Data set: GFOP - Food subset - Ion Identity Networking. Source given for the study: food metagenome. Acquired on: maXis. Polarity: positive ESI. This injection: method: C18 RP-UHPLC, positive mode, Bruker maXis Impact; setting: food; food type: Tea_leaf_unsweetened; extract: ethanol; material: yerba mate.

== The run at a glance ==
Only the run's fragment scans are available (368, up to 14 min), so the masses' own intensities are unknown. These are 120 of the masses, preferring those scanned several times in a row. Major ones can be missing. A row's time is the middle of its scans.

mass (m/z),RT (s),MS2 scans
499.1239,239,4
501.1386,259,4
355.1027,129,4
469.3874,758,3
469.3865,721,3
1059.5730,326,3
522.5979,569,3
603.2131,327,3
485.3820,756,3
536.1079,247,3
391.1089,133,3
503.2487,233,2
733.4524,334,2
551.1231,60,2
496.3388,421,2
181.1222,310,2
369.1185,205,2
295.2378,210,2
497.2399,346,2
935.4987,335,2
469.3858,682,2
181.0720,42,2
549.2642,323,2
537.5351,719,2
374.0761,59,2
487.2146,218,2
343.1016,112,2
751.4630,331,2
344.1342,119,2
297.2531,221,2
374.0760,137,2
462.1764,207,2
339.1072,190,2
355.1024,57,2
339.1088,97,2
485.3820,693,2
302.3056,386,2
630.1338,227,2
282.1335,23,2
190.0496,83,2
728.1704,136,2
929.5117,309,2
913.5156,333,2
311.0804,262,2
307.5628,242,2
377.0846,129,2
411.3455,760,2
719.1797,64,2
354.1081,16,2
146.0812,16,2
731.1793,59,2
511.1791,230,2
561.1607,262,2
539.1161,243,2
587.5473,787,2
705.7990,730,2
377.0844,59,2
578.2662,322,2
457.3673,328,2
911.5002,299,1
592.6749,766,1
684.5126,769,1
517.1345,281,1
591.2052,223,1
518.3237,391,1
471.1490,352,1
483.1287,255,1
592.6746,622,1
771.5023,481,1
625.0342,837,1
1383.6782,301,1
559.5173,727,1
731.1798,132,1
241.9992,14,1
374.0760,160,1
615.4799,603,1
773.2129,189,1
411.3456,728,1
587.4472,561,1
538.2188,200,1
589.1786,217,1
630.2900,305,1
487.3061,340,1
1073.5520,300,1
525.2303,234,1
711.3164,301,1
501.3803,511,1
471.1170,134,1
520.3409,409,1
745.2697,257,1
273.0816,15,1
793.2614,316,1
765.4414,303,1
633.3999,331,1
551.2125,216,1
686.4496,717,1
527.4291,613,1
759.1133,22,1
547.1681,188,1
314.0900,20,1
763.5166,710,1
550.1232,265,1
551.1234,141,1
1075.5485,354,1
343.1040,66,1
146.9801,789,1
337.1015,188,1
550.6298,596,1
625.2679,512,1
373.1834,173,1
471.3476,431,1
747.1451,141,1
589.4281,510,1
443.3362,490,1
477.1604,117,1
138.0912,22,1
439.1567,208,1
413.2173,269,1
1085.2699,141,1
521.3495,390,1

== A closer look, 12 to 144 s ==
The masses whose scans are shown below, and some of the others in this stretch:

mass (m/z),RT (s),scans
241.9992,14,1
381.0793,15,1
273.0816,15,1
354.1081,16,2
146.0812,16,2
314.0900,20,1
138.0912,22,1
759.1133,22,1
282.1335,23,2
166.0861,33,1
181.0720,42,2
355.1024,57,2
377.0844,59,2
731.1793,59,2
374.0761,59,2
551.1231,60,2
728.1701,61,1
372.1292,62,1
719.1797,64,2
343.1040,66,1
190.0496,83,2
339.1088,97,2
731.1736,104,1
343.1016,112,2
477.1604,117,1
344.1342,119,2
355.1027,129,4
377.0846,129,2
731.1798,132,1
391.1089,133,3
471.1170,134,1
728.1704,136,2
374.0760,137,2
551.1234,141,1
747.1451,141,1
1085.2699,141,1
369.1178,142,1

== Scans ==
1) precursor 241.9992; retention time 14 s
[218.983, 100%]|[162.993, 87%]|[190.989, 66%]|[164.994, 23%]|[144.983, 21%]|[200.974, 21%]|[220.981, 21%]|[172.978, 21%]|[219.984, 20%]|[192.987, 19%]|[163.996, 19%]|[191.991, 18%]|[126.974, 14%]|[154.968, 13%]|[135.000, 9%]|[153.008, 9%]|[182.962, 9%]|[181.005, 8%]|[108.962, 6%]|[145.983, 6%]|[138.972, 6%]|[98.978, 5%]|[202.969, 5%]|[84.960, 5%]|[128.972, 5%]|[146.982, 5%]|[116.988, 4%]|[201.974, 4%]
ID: Likely inorganic or metal-containing ion. Estimated probability 0.80.

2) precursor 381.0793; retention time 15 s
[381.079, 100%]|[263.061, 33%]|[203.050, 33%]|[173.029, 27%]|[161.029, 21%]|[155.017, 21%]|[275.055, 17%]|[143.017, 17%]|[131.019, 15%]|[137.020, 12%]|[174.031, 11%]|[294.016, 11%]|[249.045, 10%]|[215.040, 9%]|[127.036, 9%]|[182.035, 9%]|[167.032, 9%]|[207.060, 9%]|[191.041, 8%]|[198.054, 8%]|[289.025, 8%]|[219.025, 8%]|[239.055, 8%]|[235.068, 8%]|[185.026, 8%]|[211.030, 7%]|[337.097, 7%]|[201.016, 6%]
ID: Neutral losses: C6H12O6 to 201.016.

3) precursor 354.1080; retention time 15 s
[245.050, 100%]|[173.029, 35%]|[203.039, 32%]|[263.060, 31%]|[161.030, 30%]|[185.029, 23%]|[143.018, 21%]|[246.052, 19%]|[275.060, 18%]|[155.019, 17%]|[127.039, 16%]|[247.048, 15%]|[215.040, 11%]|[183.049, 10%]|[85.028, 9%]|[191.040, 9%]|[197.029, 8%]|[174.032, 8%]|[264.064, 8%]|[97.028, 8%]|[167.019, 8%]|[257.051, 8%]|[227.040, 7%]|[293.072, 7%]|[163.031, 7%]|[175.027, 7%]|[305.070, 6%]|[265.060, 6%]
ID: Fragments with one fitting formula: 97.028 C5H5O2+, 85.028 C4H5O2+.

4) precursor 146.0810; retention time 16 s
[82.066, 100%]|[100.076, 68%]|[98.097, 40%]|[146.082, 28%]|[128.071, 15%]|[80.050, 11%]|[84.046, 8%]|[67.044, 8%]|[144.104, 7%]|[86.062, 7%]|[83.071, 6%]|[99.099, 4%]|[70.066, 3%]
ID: Likely formula C6H11NO3 ([M+H]+, ion C6H12NO3+). Estimated probability 0.99.
Candidates for C6H11NO3 [M+H]+, with the chance of each:
  O=C(O)C1CCC(O)CN1: 8%
  CN1CC(O)CC1C(=O)O: 5%
  other: 87%
Peak formulas, by exact mass:
  80.050: C5H6N+
  82.066: C5H8N+ (loss of CH2O2 + H2O)
  100.076: C5H10NO+ (loss of CH2O2)
  128.071: C6H10NO2+ (loss of H2O)
  146.082: precursor

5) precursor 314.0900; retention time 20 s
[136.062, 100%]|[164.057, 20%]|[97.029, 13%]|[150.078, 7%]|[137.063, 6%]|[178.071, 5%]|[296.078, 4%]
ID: Tentatively 5'-Deoxy-5'-(methylsulfinyl)adenosine, C[S+]([O-])CC1OC(n2cnc3c(N)ncnc32)C(O)C1O (C11H15N5O4S, [M+H]+). Estimated probability 0.70. Likely class: 5'-deoxyribonucleosides.
Candidates for C11H15N5O4S [M+H]+, with the chance of each:
  5'-Deoxy-5'-(methylsulfinyl)adenosine, C[S+]([O-])CC1OC(n2cnc3c(N)ncnc32)C(O)C1O: 70%
  other: 30%
Peak formulas, by exact mass:
  97.029: C5H5O2+
  136.062: C5H6N5+ (loss of C6H10O4S)
  150.078: C6H8N5+ (loss of C5H8O4S)
  164.057: C6H6N5O+ (loss of C5H10O3S)

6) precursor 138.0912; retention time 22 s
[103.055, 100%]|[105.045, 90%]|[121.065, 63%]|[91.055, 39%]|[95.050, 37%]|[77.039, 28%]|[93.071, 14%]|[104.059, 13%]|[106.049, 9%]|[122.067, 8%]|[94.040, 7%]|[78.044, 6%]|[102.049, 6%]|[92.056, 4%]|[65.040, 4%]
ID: Best ion formula, uncertain: C8H12NO+. This spectrum alone may not be enough to confirm it. Estimated probability 0.69.
Peak formulas, by exact mass:
  77.039: C6H5+ (loss of C2H7NO)
  91.055: C7H7+ (loss of CH5NO)
  95.050: C6H7O+ (loss of C2H5N)
  103.055: C8H7+ (loss of H2O + NH3)
  121.065: C8H9O+ (loss of NH3)

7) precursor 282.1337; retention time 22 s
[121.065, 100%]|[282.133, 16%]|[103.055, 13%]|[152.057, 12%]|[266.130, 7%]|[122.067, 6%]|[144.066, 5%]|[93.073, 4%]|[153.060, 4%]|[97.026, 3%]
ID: Fragments with one fitting formula: 121.065 C8H9O+. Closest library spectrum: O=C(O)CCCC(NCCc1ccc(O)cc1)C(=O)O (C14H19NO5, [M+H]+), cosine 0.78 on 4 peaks; too weak to name it.

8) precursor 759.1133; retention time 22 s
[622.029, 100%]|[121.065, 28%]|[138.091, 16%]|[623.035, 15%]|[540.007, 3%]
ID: Fragments with one fitting formula: 138.091 C8H12NO+, 121.065 C8H9O+.

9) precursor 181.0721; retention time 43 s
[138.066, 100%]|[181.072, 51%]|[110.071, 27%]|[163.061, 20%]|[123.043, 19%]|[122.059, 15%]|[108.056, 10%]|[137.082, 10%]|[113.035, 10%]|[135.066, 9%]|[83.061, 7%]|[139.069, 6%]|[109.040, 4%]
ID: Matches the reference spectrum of Theobromine. Formula C7H8N4O2, ion [M+H]+, structure Cn1cnc2c1c(=O)[nH]c(=O)n2C.
Peak formulas, by exact mass:
  83.061: C4H7N2+ (loss of C3H2N2O2)
  108.056: C5H6N3+ (loss of C2H3NO2)
  109.040: C5H5N2O+ (loss of C2H4N2O)
  110.071: C5H8N3+ (loss of C2HNO2)
  113.035: C4H5N2O2+ (loss of C3H4N2)
  122.059: C5H6N4+•
  123.043: C5H5N3O+•
  135.066: C6H7N4+ (loss of CH2O2)
  137.082: C6H9N4+ (loss of CO2)
  138.066: C6H8N3O+ (loss of HNCO)
  163.061: C7H7N4O+ (loss of H2O)
  181.072: precursor

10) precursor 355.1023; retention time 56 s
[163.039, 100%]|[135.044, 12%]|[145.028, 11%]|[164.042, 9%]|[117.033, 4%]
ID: C16H18O9, seen as [M+H]+. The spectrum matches Chlorogenic Acid, O=C(C=Cc1ccc(O)c(O)c1)OC1CC(O)(C(=O)O)CC(O)C1O (MSI level 2). Could also be Cryptochlorogenic acid (O=C(C=Cc1ccc(O)c(O)c1)OC1C(O)CC(O)(C(=O)O)CC1O).
Peak formulas, by exact mass:
  117.033: C8H5O+
  135.044: C8H7O2+
  145.028: C9H5O2+

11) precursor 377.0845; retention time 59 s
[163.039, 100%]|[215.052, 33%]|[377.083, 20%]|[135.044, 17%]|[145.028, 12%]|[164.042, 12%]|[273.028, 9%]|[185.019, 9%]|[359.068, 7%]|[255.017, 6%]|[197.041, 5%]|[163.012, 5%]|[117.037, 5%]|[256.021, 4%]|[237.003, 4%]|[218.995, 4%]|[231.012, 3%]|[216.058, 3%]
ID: Elutes with scan 10, and together they fit one molecule, C16H18O9, as [M+H]+ there and [M+Na]+ here. Tentatively Chlorogenic Acid, O=C(C=Cc1ccc(O)c(O)c1)OC1CC(O)(C(=O)O)CC(O)C1O (C16H18O9, [M+Na]+). Estimated probability 0.56.
Candidates for C16H18O9 [M+Na]+, with the chance of each:
  Chlorogenic Acid, O=C(C=Cc1ccc(O)c(O)c1)OC1CC(O)(C(=O)O)CC(O)C1O: 56%
  Cryptochlorogenic acid, O=C(C=Cc1ccc(O)c(O)c1)OC1C(O)CC(O)(C(=O)O)CC1O: 13%
  1-Caffeoylquinic acid, O=C(C=Cc1ccc(O)c(O)c1)OC1(C(=O)O)CC(O)C(O)C(O)C1: 5%
  other: 26%
Peak formulas, by exact mass:
  135.044: C8H7O2+
  145.028: C9H5O2+
  215.052: C7H12NaO6+ (loss of C9H6O3)
  377.083: precursor

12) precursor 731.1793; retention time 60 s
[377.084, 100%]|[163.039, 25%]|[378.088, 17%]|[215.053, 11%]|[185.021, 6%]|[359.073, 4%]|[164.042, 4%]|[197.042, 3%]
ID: Comes out with scan 10, and together they fit one molecule, C16H18O9, as [M+H]+ there and [2M+Na]+ here. That would make the ion C32H36NaO18+.
Peak formulas, by exact mass:
  185.021: C9H6NaO3+
  215.053: C7H12NaO6+
  359.073: C16H16NaO8+
  377.084: C16H18NaO9+

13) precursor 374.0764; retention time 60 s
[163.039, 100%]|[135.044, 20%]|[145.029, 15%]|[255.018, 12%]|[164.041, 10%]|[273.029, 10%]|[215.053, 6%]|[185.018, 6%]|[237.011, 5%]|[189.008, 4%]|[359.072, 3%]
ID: Unknown.

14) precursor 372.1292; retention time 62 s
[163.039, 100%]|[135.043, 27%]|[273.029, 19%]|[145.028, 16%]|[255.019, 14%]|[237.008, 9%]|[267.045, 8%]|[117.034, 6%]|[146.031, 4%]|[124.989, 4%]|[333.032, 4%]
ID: Elutes with scan 10, and together they fit one molecule, C16H18O9, as [M+H]+ there and [M+NH4]+ here. [M+NH4]+ of C16H18O9; a weak lead is Chlorogenic Acid, O=C(C=Cc1ccc(O)c(O)c1)OC1CC(O)(C(=O)O)CC(O)C1O or something close to it. Another ion of the same compound would help confirm this. Estimated probability 0.52.
Peak formulas, by exact mass:
  117.034: C8H5O+
  135.043: C8H7O2+
  145.028: C9H5O2+

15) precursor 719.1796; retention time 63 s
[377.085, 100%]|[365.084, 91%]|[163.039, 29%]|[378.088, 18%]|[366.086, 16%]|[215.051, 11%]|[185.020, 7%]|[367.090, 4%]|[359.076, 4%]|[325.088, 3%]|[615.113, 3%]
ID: Likely formula C31H36O18 ([M+Na]+, ion C31H36NaO18+). Estimated probability 0.87.
Peak formulas, by exact mass:
  185.020: C9H6NaO3+
  365.084: C15H18NaO9+
  377.085: C16H18NaO9+

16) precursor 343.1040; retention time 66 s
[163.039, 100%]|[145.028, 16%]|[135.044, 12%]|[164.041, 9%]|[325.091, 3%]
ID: Likely Caffeic acid hexoside, O=C(C=Cc1ccc(O)c(O)c1)OC1OC(CO)C(O)C(O)C1O or a close isomer (C15H18O9, [M+H]+). Estimated probability 0.80. Likely class: Cinnamic acids and derivatives.
Candidates for C15H18O9 [M+H]+, with the chance of each:
  Caffeic acid hexoside, O=C(C=Cc1ccc(O)c(O)c1)OC1OC(CO)C(O)C(O)C1O: 30%
  Caffeic acid 3-glucoside, O=C(O)C=Cc1ccc(O)c(OC2OC(CO)C(O)C(O)C2O)c1: 4%
  other: 66%
Peak formulas, by exact mass:
  135.044: C8H7O2+
  145.028: C9H5O2+ (loss of C6H14O7)

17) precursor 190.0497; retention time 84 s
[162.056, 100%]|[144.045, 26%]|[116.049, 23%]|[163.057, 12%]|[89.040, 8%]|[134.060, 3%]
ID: [M+H]+ of Kynurenic acid (C10H7NO3); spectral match. O=C(O)c1cc(=O)c2ccccc2[nH]1 Could also be 1-oxo-1,2-dihydroisoquinoline-3-carboxylic acid (O=C(O)c1cc2ccccc2c(=O)[nH]1).
Peak formulas, by exact mass:
  116.049: C8H6N+ (loss of C2H2O3)
  134.060: C8H8NO+ (loss of C2O2)
  144.045: C9H6NO+ (loss of CH2O2)
  162.056: C9H8NO2+ (loss of CO)

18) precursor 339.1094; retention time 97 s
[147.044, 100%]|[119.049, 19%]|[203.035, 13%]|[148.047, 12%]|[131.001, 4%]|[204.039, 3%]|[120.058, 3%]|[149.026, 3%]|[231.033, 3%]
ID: [M+H]+ of C16H18O8; a weak lead is 4-P-Coumaroylquinic acid, O=C(C=Cc1ccc(O)cc1)OC1C(O)CC(O)(C(=O)O)CC1O or something close to it. Estimated probability 0.57.
Peak formulas, by exact mass:
  119.049: C8H7O+
  147.044: C9H7O2+ (loss of C7H12O6)
  203.035: C11H7O4+ (loss of C5H12O4)

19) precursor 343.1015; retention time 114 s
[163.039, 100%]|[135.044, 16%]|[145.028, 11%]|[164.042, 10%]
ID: Ranked ion formulas (unconfirmed): C14H14F3N4O3+, score 0.17; C9H20N4O8P+, score 0.11; C14H16N4NaO5+, score 0.08.

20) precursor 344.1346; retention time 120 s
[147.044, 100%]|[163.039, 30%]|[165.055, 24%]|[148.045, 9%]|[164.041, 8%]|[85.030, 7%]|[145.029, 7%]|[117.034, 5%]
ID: [M+NH4]+ of C15H18O8; a weak lead is Coumaroyl Hexoside, O=C(C=Cc1ccc(O)cc1)OC1OC(CO)C(O)C(O)C1O or something close to it. Estimated probability 0.56. Likely class: Cinnamic acids and derivatives.
Peak formulas, by exact mass:
  117.034: C8H5O+
  145.029: C9H5O2+
  147.044: C9H7O2+ (loss of C6H15NO6)
  165.055: C9H9O3+ (loss of C6H13NO5)

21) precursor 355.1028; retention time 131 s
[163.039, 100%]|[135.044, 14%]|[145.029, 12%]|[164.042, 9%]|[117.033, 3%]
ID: C16H18O9, seen as [M+H]+. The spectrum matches Chlorogenic Acid, C1C(O)C(O)C(OC(=O)C=Cc2ccc(O)c(O)c2)CC1(O)C(=O)O (MSI level 2). Alternative with the same formula: Cryptochlorogenic acid (O=C(C=Cc1ccc(O)c(O)c1)OC1C(O)CC(O)(C(=O)O)CC1O).
Peak formulas, by exact mass:
  117.033: C8H5O+
  135.044: C8H7O2+
  145.029: C9H5O2+

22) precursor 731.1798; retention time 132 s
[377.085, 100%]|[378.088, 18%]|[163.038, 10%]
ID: Comes out with scan 21, and together they fit one molecule, C16H18O9, as [M+H]+ there and [2M+Na]+ here. That would make the ion C32H36NaO18+.
Peak formulas, by exact mass:
  377.085: C16H18NaO9+

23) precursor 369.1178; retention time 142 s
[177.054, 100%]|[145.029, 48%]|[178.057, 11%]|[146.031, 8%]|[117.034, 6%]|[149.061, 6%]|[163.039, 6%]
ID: [M+H]+ of C17H20O9: 3-O-Feruloylquinic acid, COc1cc(C=CC(=O)OC2CC(O)(C(=O)O)CC(O)C2O)ccc1O, or an isomer much like it. Estimated probability 0.97.
Candidates for C17H20O9 [M+H]+, with the chance of each:
  3-O-Feruloylquinic acid, COc1cc(C=CC(=O)OC2CC(O)(C(=O)O)CC(O)C2O)ccc1O: 35%
  COc1ccc(C=CC(=O)OC2CC(O)(C(=O)O)CC(O)C2O)cc1O: 8%
  4-Feruloylquinic acid, COc1cc(C=CC(=O)OC2C(O)CC(O)(C(=O)O)CC2O)ccc1O: 4%
  other: 53%
Peak formulas, by exact mass:
  117.034: C8H5O+
  145.029: C9H5O2+
  149.061: C9H9O2+
  177.054: C10H9O3+ (loss of C7H12O6)

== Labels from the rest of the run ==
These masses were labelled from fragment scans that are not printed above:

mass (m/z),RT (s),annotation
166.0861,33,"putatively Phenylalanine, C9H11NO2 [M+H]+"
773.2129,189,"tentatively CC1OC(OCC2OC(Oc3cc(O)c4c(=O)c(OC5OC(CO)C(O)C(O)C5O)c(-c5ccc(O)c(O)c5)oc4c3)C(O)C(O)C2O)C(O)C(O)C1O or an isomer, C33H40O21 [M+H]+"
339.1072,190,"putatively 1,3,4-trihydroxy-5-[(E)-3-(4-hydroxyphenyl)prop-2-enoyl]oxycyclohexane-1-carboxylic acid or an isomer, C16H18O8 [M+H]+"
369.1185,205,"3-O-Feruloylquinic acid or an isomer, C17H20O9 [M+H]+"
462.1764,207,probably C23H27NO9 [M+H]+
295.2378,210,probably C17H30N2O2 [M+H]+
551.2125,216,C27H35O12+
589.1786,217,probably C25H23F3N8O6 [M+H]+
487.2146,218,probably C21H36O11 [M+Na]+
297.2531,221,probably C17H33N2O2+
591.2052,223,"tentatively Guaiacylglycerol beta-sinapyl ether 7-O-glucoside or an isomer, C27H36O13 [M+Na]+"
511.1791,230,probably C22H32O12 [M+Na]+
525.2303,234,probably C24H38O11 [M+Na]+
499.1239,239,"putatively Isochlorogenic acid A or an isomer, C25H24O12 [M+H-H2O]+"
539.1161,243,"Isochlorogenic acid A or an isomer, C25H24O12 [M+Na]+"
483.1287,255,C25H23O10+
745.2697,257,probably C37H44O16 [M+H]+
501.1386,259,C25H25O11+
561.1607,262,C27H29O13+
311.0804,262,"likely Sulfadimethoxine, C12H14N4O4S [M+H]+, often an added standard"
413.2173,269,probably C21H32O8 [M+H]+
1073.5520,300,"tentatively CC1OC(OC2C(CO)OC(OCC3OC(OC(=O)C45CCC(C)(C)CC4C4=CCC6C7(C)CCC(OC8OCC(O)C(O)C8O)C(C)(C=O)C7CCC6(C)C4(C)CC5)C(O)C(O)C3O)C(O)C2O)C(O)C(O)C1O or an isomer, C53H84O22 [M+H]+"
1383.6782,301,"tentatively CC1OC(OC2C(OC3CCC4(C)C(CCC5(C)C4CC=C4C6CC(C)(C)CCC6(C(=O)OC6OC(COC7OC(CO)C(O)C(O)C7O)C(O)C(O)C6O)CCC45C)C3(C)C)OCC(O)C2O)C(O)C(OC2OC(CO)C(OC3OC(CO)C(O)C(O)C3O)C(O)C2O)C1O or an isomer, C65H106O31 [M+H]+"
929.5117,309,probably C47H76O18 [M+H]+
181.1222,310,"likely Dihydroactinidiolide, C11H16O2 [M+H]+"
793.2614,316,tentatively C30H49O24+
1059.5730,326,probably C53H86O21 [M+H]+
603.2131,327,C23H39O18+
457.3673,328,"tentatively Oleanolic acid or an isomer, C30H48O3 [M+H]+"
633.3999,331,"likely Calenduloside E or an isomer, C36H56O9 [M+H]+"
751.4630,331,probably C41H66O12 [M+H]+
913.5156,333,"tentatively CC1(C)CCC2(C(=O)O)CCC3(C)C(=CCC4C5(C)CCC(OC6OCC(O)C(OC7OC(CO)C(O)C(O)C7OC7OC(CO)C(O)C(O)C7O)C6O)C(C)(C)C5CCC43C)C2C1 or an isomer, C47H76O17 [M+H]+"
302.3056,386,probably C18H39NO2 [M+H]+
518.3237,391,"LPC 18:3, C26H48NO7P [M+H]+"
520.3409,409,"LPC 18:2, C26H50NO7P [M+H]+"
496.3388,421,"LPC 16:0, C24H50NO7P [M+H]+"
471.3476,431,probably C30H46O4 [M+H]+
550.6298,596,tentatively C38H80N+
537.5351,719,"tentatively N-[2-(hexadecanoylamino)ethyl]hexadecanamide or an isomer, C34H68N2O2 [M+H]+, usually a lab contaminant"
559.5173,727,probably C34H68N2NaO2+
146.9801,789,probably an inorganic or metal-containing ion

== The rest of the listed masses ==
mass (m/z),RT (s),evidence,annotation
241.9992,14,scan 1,probably an inorganic or metal-containing ion
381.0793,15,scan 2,unassigned
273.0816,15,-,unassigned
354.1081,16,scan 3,unassigned
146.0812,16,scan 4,probably C6H11NO3 [M+H]+
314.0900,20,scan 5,"tentatively 5'-Deoxy-5'-(methylsulfinyl)adenosine, C11H15N5O4S [M+H]+"
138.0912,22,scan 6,tentatively C8H12NO+
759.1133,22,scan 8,unassigned
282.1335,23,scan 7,unassigned
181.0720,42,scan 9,"putatively Theobromine, C7H8N4O2 [M+H]+"
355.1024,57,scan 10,"putatively Chlorogenic Acid or an isomer, C16H18O9 [M+H]+"
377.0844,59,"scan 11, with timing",probably [M+Na]+ of the molecule that gives 355.1024 (putatively Chlorogenic Acid or an isomer)
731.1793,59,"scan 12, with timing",probably [2M+Na]+ of the molecule that gives 355.1024 (putatively Chlorogenic Acid or an isomer)
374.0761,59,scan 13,unassigned
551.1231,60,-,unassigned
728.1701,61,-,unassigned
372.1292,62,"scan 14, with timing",probably [M+NH4]+ of the molecule that gives 355.1024 (putatively Chlorogenic Acid or an isomer)
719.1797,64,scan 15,probably C31H36O18 [M+Na]+
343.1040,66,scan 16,"likely Caffeic acid hexoside or an isomer, C15H18O9 [M+H]+"
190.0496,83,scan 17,"putatively Kynurenic acid or an isomer, C10H7NO3 [M+H]+"
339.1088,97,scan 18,"tentatively 4-P-Coumaroylquinic acid or an isomer, C16H18O8 [M+H]+"
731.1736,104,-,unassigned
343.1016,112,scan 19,unassigned
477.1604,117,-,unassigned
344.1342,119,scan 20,"tentatively Coumaroyl Hexoside or an isomer, C15H18O8 [M+NH4]+"
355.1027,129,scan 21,"putatively Chlorogenic Acid or an isomer, C16H18O9 [M+H]+"
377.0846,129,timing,probably [M+Na]+ of the molecule that gives 355.1027 (putatively Chlorogenic Acid or an isomer)
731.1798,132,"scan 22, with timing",probably [2M+Na]+ of the molecule that gives 355.1027 (putatively Chlorogenic Acid or an isomer)
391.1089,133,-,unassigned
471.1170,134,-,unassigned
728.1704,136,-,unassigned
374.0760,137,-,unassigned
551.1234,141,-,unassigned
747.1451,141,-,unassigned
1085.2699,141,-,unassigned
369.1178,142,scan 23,"3-O-Feruloylquinic acid or an isomer, C17H20O9 [M+H]+"
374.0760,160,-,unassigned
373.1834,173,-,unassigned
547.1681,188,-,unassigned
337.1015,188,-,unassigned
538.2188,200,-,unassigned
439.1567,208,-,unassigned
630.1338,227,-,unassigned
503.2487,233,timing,probably [M+H]+ of the molecule that gives 525.2303 (C24H38O11)
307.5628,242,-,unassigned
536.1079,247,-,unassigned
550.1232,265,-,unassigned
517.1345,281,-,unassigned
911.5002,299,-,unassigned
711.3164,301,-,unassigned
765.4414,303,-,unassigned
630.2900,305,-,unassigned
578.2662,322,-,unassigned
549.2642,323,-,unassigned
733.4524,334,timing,probably [M+H-H2O]+ of the molecule that gives 751.4630 (C41H66O12)
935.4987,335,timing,probably [M+Na]+ of the molecule that gives 913.5156 (C47H76O17)
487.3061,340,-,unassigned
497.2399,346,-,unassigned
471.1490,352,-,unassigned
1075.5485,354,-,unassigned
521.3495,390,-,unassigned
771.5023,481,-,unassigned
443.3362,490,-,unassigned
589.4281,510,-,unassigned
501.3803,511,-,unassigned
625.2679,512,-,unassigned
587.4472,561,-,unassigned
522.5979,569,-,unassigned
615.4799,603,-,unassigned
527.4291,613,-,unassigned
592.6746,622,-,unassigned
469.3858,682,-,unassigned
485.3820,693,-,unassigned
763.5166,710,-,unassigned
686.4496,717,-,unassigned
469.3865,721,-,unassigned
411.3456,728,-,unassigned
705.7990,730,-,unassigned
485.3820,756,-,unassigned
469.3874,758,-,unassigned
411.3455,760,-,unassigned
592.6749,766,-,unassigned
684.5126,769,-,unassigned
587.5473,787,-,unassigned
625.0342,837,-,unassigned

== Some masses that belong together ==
- At 57 s, 4 masses probably come from one molecule, putatively Chlorogenic Acid or an isomer (C16H18O9): 355.1024 [M+H]+, 377.0844 [M+Na]+, 372.1292 [M+NH4]+ and 731.1793 [2M+Na]+.
- At 129 s, 3 masses probably come from one molecule, putatively Chlorogenic Acid or an isomer (C16H18O9): 355.1027 [M+H]+, 377.0846 [M+Na]+ and 731.1798 [2M+Na]+.
- At 234 s, 2 masses probably come from one molecule, C24H38O11: 525.2303 [M+Na]+ and 503.2487 [M+H]+.
- At 331 s, 2 masses probably come from one molecule, C41H66O12: 751.4630 [M+H]+ and 733.4524 [M+H-H2O]+.
- At 333 s, 2 masses probably come from one molecule, tentatively CC1(C)CCC2(C(=O)O)CCC3(C)C(=CCC4C5(C)CCC(OC6OCC(O)C(OC7OC(CO)C(O)C(O)C7OC7OC(CO)C(O)C(O)C7O)C6O)C(C)(C)C5CCC43C)C2C1 or an isomer (C47H76O17): 913.5156 [M+H]+ and 935.4987 [M+Na]+.